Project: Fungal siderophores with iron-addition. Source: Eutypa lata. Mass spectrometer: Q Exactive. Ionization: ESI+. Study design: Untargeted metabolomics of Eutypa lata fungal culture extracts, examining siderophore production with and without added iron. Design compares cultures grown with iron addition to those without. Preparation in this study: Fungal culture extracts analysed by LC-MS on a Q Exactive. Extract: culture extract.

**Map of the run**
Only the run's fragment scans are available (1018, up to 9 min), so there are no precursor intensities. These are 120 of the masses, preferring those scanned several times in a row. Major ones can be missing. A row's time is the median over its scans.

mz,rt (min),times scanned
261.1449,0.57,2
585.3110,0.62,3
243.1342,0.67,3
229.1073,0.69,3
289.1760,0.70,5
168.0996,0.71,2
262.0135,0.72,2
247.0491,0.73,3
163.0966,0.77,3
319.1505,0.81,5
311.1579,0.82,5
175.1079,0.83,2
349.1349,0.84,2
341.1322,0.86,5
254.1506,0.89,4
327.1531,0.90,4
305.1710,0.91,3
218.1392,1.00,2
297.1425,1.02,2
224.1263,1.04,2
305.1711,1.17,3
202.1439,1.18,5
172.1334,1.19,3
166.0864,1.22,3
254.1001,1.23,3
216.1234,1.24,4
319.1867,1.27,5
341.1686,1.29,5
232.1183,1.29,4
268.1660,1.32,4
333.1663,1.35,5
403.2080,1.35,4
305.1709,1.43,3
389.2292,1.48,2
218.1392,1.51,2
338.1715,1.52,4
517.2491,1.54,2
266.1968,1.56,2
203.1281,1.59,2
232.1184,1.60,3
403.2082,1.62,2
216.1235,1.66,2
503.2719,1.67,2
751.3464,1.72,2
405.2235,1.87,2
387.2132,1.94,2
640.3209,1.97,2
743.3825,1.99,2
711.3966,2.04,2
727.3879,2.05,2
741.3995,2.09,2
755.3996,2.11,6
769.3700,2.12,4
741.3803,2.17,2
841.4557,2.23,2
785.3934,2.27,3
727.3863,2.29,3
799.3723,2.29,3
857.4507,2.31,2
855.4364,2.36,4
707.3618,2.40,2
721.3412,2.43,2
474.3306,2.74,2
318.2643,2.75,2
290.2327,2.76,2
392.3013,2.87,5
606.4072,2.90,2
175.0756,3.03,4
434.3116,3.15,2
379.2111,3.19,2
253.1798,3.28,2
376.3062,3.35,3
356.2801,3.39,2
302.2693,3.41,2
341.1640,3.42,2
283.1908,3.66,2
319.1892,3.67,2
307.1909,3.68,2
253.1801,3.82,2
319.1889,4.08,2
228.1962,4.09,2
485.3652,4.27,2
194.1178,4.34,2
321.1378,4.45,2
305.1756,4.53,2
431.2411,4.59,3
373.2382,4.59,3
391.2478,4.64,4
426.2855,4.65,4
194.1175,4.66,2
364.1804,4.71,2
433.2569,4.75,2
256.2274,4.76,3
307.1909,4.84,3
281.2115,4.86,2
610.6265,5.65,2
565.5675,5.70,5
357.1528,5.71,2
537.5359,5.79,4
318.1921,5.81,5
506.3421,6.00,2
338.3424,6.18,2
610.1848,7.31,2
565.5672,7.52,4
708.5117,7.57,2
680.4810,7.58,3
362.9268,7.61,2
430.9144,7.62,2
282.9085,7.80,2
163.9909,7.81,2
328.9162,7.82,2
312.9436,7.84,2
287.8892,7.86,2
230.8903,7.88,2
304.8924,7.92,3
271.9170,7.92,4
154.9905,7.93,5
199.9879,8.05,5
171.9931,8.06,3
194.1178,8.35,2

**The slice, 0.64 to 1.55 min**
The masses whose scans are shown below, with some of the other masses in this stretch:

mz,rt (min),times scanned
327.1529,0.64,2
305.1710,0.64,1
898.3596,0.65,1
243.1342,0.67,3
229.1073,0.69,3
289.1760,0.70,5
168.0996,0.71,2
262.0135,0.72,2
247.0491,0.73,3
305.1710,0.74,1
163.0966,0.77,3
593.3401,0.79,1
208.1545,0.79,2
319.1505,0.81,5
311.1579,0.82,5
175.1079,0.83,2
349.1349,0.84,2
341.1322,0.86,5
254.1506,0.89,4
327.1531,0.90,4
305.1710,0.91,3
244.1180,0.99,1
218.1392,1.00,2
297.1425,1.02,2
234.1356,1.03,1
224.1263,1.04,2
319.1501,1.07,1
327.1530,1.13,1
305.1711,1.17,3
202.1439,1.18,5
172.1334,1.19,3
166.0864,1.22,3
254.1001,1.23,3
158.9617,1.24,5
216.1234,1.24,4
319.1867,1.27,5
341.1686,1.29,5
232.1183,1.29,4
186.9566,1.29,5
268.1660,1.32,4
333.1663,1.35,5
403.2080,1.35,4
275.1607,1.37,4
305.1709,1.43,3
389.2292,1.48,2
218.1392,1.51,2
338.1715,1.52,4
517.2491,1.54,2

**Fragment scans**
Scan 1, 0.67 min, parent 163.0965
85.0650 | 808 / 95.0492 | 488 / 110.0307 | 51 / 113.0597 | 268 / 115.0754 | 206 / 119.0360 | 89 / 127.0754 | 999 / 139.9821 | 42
Likely formula C7H14O4 ([M+H]+, ion C7H15O4+).
Peak formulas, by exact mass:
127.0754 C7H11O2+ loss of 2 H2O
115.0754 C6H11O2+ loss of CH4O2
113.0597 C6H9O2+
95.0492 C6H7O+
85.0650 C5H9O+ loss of C2H6O3
Ranked candidates for C7H14O4 [M+H]+:
methyl 3,5-dihydroxy-3-methylpentanoate, COC(=O)CC(C)(O)CCO (in silico) 12%
something else 88%

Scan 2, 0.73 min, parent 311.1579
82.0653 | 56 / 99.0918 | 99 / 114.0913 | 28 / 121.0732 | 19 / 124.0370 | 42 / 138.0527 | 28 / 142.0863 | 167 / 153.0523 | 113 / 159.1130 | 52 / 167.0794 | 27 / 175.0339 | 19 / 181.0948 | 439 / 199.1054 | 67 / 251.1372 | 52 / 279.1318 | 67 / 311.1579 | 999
Likely formula C13H24N2O5 ([M+Na]+, ion C13H24N2NaO5+). This ion alone may not settle the call.
Peak formulas, by exact mass:
311.1579 precursor
279.1318 C12H20N2NaO4+ loss of CH4O
251.1372 C11H20N2NaO3+ loss of C2H4O2
199.1054 C7H16N2NaO3+ loss of C6H8O2
181.0948 C7H14N2NaO2+ loss of C6H10O3
167.0794 C6H12N2NaO2+ loss of C7H12O3
159.1130 C7H15N2O2+ loss of C6H9NaO3
153.0523 C6H10NaO3+ loss of C7H14N2O2
142.0863 C7H12NO2+ loss of C6H12NNaO3
138.0527 C5H9NNaO2+ loss of C8H15NO3
124.0370 C4H7NNaO2+ loss of C9H17NO3
121.0732 C5H10N2Na+ loss of C8H14O5
114.0913 C6H12NO+ loss of C7H12NNaO4
99.0918 C5H11N2+
82.0653 C5H8N+

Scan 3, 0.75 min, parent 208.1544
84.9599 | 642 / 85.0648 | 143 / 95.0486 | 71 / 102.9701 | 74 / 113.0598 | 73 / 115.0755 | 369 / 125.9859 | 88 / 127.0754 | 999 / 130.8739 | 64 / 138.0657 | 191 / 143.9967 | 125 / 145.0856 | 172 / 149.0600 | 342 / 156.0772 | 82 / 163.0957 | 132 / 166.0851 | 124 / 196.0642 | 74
Tentative composition C9H22NO4+.
Peak formulas, by exact mass:
163.0957 C7H15O4+ loss of C2H7N
145.0856 C7H13O3+
127.0754 C7H11O2+
115.0755 C6H11O2+
113.0598 C6H9O2+
95.0486 C6H7O+
85.0648 C5H9O+

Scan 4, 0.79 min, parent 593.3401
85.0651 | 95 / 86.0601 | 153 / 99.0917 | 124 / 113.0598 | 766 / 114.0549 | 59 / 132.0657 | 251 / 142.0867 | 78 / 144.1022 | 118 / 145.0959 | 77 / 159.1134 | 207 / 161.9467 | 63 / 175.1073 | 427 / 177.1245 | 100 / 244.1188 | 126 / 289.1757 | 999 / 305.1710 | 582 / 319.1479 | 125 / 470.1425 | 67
Small ions: 159.1134 C7H15N2O2+, 144.1022 C7H14NO2+, 142.0867 C7H12NO2+, 132.0657 C5H10NO3+, 114.0549 C5H8NO2+, 113.0598 C6H9O2+, 99.0917 C5H11N2+, 86.0601 C4H8NO+, 85.0651 C5H9O+. No formula scored well. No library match.

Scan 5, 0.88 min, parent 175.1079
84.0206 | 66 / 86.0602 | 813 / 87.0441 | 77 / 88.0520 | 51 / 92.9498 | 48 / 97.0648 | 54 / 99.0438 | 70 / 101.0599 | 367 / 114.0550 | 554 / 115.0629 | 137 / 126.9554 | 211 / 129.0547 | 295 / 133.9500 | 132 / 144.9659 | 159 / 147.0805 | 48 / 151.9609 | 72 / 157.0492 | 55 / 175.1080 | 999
Tentative composition C7H15N2O3+.
Peak formulas, by exact mass:
175.1080 precursor
129.0547 C6H9O3+ loss of CH6N2
114.0550 C5H8NO2+ loss of C2H7NO
101.0599 C5H9O2+ loss of C2H6N2O
99.0438 C5H7O2+ loss of C2H8N2O
97.0648 C6H9O+ loss of CH6N2O2
87.0441 C4H7O2+ loss of C3H8N2O
86.0602 C4H8NO+ loss of C3H7NO2

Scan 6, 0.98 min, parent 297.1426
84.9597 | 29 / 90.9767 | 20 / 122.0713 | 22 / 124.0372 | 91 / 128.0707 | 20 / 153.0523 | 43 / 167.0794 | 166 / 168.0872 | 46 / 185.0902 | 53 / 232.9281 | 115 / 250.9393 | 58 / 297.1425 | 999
Tentative composition C12H22N2NaO5+. Class: Carboxylic acids and derivatives.
Peak formulas, by exact mass:
297.1425 precursor
185.0902 C6H14N2NaO3+ loss of C6H8O2
168.0872 C5H14NO5+ loss of C7H8NNa
167.0794 C6H12N2NaO2+ loss of C6H10O3
153.0523 C6H10NaO3+ loss of C6H12N2O2
128.0707 C6H10NO2+ loss of C6H12NNaO3
124.0372 C4H7NNaO2+ loss of C8H15NO3

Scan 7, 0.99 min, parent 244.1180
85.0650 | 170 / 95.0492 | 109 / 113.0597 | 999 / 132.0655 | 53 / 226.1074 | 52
The ion is C11H18NO5+.
Peak formulas, by exact mass:
226.1074 C11H16NO4+ loss of H2O
132.0655 C5H10NO3+ loss of C6H8O2
113.0597 C6H9O2+ loss of C5H9NO3
95.0492 C6H7O+ loss of C5H11NO4
85.0650 C5H9O+ loss of C6H9NO4

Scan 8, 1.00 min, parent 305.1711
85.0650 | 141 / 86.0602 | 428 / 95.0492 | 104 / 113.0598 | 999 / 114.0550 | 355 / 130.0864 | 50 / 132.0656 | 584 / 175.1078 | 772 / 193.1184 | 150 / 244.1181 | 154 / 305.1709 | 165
Tentative composition C13H25N2O6+.
Peak formulas, by exact mass:
305.1709 precursor
244.1181 C11H18NO5+ loss of C2H7NO
193.1184 C7H17N2O4+ loss of C6H8O2
175.1078 C7H15N2O3+ loss of C6H10O3
132.0656 C5H10NO3+ loss of C8H15NO3
130.0864 C6H12NO2+ loss of C7H13NO4
114.0550 C5H8NO2+ loss of C8H17NO4
113.0598 C6H9O2+ loss of C7H16N2O4
95.0492 C6H7O+
86.0602 C4H8NO+
85.0650 C5H9O+
Ranked candidates for C13H24N2O6 [M+H]+:
CC(=CC(=O)N(O)CCCC(C(=O)O)[N+](C)(C)[O-])CCO (in silico) 19%
something else 81%

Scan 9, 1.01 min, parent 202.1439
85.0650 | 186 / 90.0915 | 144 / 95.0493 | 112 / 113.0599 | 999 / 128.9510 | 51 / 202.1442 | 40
The ion is C10H20NO3+.
Peak formulas, by exact mass:
202.1442 precursor
113.0599 C6H9O2+ loss of C4H11NO
95.0493 C6H7O+
90.0915 C4H12NO+ loss of C6H8O2
85.0650 C5H9O+ loss of C5H11NO2
Ranked candidates for C10H19NO3 [M+H]+:
CC(=O)CCCC(=O)OCC(C)(C)N (in silico) 7%
CC(=CC(=O)NCCCCO)CCO (in silico) 4%
something else 89%

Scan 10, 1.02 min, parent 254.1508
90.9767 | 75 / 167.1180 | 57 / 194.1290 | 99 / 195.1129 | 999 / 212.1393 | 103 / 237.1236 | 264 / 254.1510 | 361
Likely formula C12H19N3O3 ([M+H]+, ion C12H20N3O3+).
Peak formulas, by exact mass:
254.1510 precursor
237.1236 C12H17N2O3+ loss of NH3
212.1393 C10H18N3O2+ loss of C2H2O
195.1129 C10H15N2O2+ loss of C2H5NO
194.1290 C10H16N3O+ loss of C2H4O2
167.1180 C9H15N2O+ loss of C3H5NO2
Ranked candidates for C12H19N3O3 [M+H]+:
CC(=O)NCCCC1NC(=O)C2CCCN2C1=O (in silico) 22%
something else 78%

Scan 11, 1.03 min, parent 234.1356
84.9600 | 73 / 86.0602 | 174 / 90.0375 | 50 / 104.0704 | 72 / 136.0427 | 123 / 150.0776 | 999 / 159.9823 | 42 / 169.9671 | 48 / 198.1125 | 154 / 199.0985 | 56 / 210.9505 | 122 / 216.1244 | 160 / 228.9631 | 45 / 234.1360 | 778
Tentative composition C11H16N5O+. This spectrum alone may not be enough to confirm it.
Peak formulas, by exact mass:
234.1360 precursor
216.1244 C11H14N5+ loss of H2O
199.0985 C11H11N4+ loss of H2O + NH3
150.0776 C6H8N5+ loss of C5H8O
86.0602 C4H8NO+ loss of C7H8N4
Ranked candidates for C11H15N5O [M+H]+:
2-methyl-4-[(9-methylpurin-6-yl)amino]but-2-en-1-ol, CC(=CCNc1ncnc2c1ncn2C)CO 20%
2-methyl-4-[(7-methylpurin-6-yl)amino]but-2-en-1-ol, CC(=CCNc1ncnc2ncn(C)c12)CO 3%
something else 77%

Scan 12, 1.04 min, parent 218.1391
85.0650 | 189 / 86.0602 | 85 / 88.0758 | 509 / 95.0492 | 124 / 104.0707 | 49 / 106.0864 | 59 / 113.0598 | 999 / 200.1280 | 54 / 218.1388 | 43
The ion is C10H20NO4+.
Peak formulas, by exact mass:
218.1388 precursor
200.1280 C10H18NO3+ loss of H2O
113.0598 C6H9O2+ loss of C4H11NO2
106.0864 C4H12NO2+ loss of C6H8O2
104.0707 C4H10NO2+ loss of C6H10O2
95.0492 C6H7O+
88.0758 C4H10NO+ loss of C6H10O3
86.0602 C4H8NO+ loss of C6H12O3
85.0650 C5H9O+ loss of C5H11NO3

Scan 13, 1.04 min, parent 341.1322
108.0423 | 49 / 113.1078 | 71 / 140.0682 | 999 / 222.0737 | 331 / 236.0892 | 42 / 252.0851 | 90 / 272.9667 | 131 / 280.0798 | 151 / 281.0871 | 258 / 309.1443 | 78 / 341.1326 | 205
Tentative composition C13H22N2NaO7+. This ion alone may not settle the call.
Peak formulas, by exact mass:
341.1326 precursor
281.0871 C11H16NNaO6+•
280.0798 C11H15NNaO6+ loss of C2H7NO
252.0851 C10H15NNaO5+ loss of C3H7NO2
236.0892 C10H15NNaO4+ loss of C3H7NO3
222.0737 C9H13NNaO4+ loss of C4H9NO3
140.0682 C5H11NNaO2+
113.1078 C6H13N2+
108.0423 C4H7NNaO+

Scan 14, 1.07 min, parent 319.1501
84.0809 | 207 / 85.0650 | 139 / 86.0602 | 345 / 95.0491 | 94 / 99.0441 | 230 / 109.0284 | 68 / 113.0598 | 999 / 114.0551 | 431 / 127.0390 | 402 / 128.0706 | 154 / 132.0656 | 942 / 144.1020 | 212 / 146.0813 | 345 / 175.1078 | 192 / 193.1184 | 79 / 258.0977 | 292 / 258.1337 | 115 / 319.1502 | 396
Likely formula C13H22N2O7 ([M+H]+, ion C13H23N2O7+).
Peak formulas, by exact mass:
319.1502 precursor
258.1337 C12H20NO5+ loss of CH3NO2
258.0977 C11H16NO6+ loss of C2H7NO
193.1184 C7H17N2O4+ loss of C6H6O3
175.1078 C7H15N2O3+ loss of C6H8O4
146.0813 C6H12NO3+ loss of C7H11NO4
144.1020 C7H14NO2+ loss of C6H9NO5
132.0656 C5H10NO3+ loss of C8H13NO4
128.0706 C6H10NO2+ loss of C7H13NO5
127.0390 C6H7O3+ loss of C7H16N2O4
114.0551 C5H8NO2+
113.0598 C6H9O2+
109.0284 C6H5O2+
99.0441 C5H7O2+
95.0491 C6H7O+
86.0602 C4H8NO+
85.0650 C5H9O+
84.0809 C5H10N+
Ranked candidates for C13H22N2O7 [M+H]+:
CC(=CC(=O)N(O)CCCC(C(=O)O)[N+](C)(C)[O-])CC(=O)O (in silico) 18%
something else 82%

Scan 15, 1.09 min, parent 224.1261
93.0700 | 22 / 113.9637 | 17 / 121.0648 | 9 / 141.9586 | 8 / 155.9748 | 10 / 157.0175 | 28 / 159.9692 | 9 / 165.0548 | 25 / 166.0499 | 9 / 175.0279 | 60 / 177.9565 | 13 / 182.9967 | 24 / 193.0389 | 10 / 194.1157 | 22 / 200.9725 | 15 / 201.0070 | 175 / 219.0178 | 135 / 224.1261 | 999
The ion is C10H19NNaO3+. This ion alone may not settle the call.

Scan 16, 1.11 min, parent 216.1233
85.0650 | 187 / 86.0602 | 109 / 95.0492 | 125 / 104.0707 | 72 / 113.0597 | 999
The ion is C10H18NO4+. Class: Carboxylic acids and derivatives.
Peak formulas, by exact mass:
113.0597 C6H9O2+ loss of C4H9NO2
104.0707 C4H10NO2+ loss of C6H8O2
95.0492 C6H7O+ loss of C4H11NO3
86.0602 C4H8NO+ loss of C6H10O3
85.0650 C5H9O+ loss of C5H9NO3

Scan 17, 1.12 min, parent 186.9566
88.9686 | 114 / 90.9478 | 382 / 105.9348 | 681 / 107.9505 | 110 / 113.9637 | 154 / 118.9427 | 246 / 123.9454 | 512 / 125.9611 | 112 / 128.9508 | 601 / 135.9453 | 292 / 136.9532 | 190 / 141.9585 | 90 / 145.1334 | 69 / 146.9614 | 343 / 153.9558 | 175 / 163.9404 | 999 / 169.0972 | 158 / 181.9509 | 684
Reads as inorganic or metal-containing ion.

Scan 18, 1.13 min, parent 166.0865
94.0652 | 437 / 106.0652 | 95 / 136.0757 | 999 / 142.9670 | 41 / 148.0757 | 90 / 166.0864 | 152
The ion is C9H12NO2+. Class: Benzene and substituted derivatives.
Peak formulas, by exact mass:
166.0864 precursor
148.0757 C9H10NO+ loss of H2O
136.0757 C8H10NO+ loss of CH2O
106.0652 C7H8N+ loss of C2H4O2
94.0652 C6H8N+ loss of C3H4O2

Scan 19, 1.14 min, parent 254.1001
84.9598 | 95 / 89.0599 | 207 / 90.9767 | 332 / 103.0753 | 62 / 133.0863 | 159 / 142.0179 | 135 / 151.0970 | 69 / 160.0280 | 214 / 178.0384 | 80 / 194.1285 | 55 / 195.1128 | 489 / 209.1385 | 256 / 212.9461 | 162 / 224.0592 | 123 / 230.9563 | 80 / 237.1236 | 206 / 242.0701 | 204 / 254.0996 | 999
The ion is C10H17NNaO5+. This ion alone may not settle the call. Some main peaks are unassigned, so the spectrum may be mixed.

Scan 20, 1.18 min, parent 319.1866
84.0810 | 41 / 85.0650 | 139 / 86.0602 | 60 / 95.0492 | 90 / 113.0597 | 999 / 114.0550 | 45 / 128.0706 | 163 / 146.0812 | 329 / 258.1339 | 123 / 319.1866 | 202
Tentative composition C14H27N2O6+.
Peak formulas, by exact mass:
319.1866 precursor
258.1339 C12H20NO5+ loss of C2H7NO
146.0812 C6H12NO3+ loss of C8H15NO3
128.0706 C6H10NO2+ loss of C8H17NO4
114.0550 C5H8NO2+
113.0597 C6H9O2+
95.0492 C6H7O+
86.0602 C4H8NO+
85.0650 C5H9O+
84.0810 C5H10N+

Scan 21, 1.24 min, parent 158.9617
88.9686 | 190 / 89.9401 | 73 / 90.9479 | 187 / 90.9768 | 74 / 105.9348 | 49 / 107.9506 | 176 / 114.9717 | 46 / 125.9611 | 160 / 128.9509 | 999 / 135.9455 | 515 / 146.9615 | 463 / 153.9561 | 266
Reads as salt cluster ion.

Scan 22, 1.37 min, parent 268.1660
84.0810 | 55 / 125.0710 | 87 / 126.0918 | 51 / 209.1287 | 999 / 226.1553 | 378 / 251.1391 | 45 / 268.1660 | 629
Likely formula C13H21N3O3 ([M+H]+, ion C13H22N3O3+). Class: Carboxylic acids and derivatives.
Peak formulas, by exact mass:
268.1660 precursor
251.1391 C13H19N2O3+ loss of NH3
226.1553 C11H20N3O2+ loss of C2H2O
209.1287 C11H17N2O2+ loss of C2H5NO
126.0918 C7H12NO+ loss of C6H10N2O2
125.0710 C6H9N2O+ loss of C7H13NO2
84.0810 C5H10N+ loss of C8H12N2O3
Ranked candidates for C13H21N3O3 [M+H]+:
CC(=O)NCCCCC1NC(=O)C2CCCN2C1=O (in silico) 21%
something else 79%

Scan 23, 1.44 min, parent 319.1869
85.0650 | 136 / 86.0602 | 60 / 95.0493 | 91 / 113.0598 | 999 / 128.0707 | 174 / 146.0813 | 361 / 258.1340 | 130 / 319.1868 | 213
Tentative composition C14H27N2O6+.
Peak formulas, by exact mass:
319.1868 precursor
258.1340 C12H20NO5+ loss of C2H7NO
146.0813 C6H12NO3+ loss of C8H15NO3
128.0707 C6H10NO2+ loss of C8H17NO4
113.0598 C6H9O2+
95.0493 C6H7O+
86.0602 C4H8NO+
85.0650 C5H9O+

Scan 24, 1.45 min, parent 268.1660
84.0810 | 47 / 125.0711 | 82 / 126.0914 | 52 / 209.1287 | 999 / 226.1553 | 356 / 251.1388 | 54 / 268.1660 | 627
Likely formula C13H21N3O3 ([M+H]+, ion C13H22N3O3+). Class: Carboxylic acids and derivatives.
Peak formulas, by exact mass:
268.1660 precursor
251.1388 C13H19N2O3+ loss of NH3
226.1553 C11H20N3O2+ loss of C2H2O
209.1287 C11H17N2O2+ loss of C2H5NO
126.0914 C7H12NO+ loss of C6H10N2O2
125.0711 C6H9N2O+ loss of C7H13NO2
84.0810 C5H10N+ loss of C8H12N2O3
Ranked candidates for C13H21N3O3 [M+H]+:
CC(=O)NCCCCC1NC(=O)C2CCCN2C1=O (in silico) 21%
something else 79%

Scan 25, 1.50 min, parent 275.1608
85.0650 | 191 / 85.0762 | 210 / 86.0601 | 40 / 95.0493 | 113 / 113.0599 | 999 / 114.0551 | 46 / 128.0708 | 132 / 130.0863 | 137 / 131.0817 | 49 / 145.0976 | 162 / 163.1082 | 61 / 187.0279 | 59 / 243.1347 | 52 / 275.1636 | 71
Likely formula C12H22N2O5 ([M+H]+, ion C12H23N2O5+). Class: Carboxylic acids and derivatives.
Peak formulas, by exact mass:
275.1636 precursor
243.1347 C11H19N2O4+ loss of CH4O
163.1082 C6H15N2O3+ loss of C6H8O2
145.0976 C6H13N2O2+ loss of C6H10O3
131.0817 C5H11N2O2+ loss of C7H12O3
130.0863 C6H12NO2+ loss of C6H11NO3
128.0708 C6H10NO2+ loss of C6H13NO3
114.0551 C5H8NO2+ loss of C7H15NO3
113.0599 C6H9O2+ loss of C6H14N2O3
95.0493 C6H7O+ loss of C6H16N2O4
86.0601 C4H8NO+ loss of C8H15NO4
85.0762 C4H9N2+ loss of C8H14O5
85.0650 C5H9O+ loss of C7H14N2O4
Ranked candidates for C12H22N2O5 [M+H]+:
COC(=O)C(N)CCCN(O)C(=O)C=C(C)CCO (in silico) 19%
something else 81%

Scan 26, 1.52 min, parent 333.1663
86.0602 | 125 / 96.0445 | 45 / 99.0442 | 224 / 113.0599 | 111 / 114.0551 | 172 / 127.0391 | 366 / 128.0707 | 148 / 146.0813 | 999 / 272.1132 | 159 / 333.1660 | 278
Small ions: 146.0813 C6H12NO3+, 128.0707 C6H10NO2+, 127.0391 C6H7O3+, 114.0551 C5H8NO2+, 113.0599 C6H9O2+, 99.0442 C5H7O2+, 86.0602 C4H8NO+. No formula scored well. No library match.

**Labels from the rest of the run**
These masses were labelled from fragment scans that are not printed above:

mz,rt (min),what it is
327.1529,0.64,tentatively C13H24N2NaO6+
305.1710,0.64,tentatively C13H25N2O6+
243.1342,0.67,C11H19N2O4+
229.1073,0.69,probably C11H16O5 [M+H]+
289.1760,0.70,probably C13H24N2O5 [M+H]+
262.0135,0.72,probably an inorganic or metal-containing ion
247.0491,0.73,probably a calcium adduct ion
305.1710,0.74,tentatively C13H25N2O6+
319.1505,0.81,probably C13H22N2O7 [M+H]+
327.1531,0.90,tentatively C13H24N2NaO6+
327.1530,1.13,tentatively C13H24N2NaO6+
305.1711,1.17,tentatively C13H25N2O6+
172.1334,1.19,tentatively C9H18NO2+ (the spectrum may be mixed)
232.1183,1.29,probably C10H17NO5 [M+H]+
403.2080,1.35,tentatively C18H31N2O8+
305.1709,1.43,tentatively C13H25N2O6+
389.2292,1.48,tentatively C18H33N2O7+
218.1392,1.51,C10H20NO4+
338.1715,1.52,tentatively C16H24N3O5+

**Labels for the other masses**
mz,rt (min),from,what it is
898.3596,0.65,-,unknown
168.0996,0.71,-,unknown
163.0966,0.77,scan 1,probably C7H14O4 [M+H]+
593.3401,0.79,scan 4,unknown
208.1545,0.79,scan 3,tentatively C9H22NO4+
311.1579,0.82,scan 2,probably C13H24N2O5 [M+Na]+
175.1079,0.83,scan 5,tentatively C7H15N2O3+
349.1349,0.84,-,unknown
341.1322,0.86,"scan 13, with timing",probably [M+Na]+ of the molecule that gives 319.1505 (C13H22N2O7)
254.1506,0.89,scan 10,probably C12H19N3O3 [M+H]+
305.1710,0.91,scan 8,tentatively C13H25N2O6+
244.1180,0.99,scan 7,C11H18NO5+
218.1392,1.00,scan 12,C10H20NO4+
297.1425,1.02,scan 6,tentatively C12H22N2NaO5+
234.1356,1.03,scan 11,tentatively C11H16N5O+
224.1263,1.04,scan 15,probably C10H19NNaO3+
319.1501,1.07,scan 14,probably C13H22N2O7 [M+H]+
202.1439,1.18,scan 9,C10H20NO3+
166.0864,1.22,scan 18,C9H12NO2+
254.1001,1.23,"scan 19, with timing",probably [M+Na]+ of the molecule that gives 232.1183 (C10H17NO5)
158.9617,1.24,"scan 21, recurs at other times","probably a salt cluster ion (perhaps background, or a peak's tail)"
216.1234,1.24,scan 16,C10H18NO4+
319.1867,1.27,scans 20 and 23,tentatively C14H27N2O6+
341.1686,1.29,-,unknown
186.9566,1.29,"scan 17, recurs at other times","probably an inorganic or metal-containing ion (perhaps background, or a peak's tail)"
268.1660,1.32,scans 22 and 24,probably C13H21N3O3 [M+H]+
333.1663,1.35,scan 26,unknown
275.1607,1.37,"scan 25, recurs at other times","probably C12H22N2O5 [M+H]+ (perhaps background, or a peak's tail)"
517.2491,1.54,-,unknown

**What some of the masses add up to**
- At 0.81 min, 2 masses probably come from one molecule, C13H22N2O7: 319.1505 [M+H]+ and 341.1322 [M+Na]+.
- At 1.29 min, 2 masses probably come from one molecule, C10H17NO5: 232.1183 [M+H]+ and 254.1001 [M+Na]+.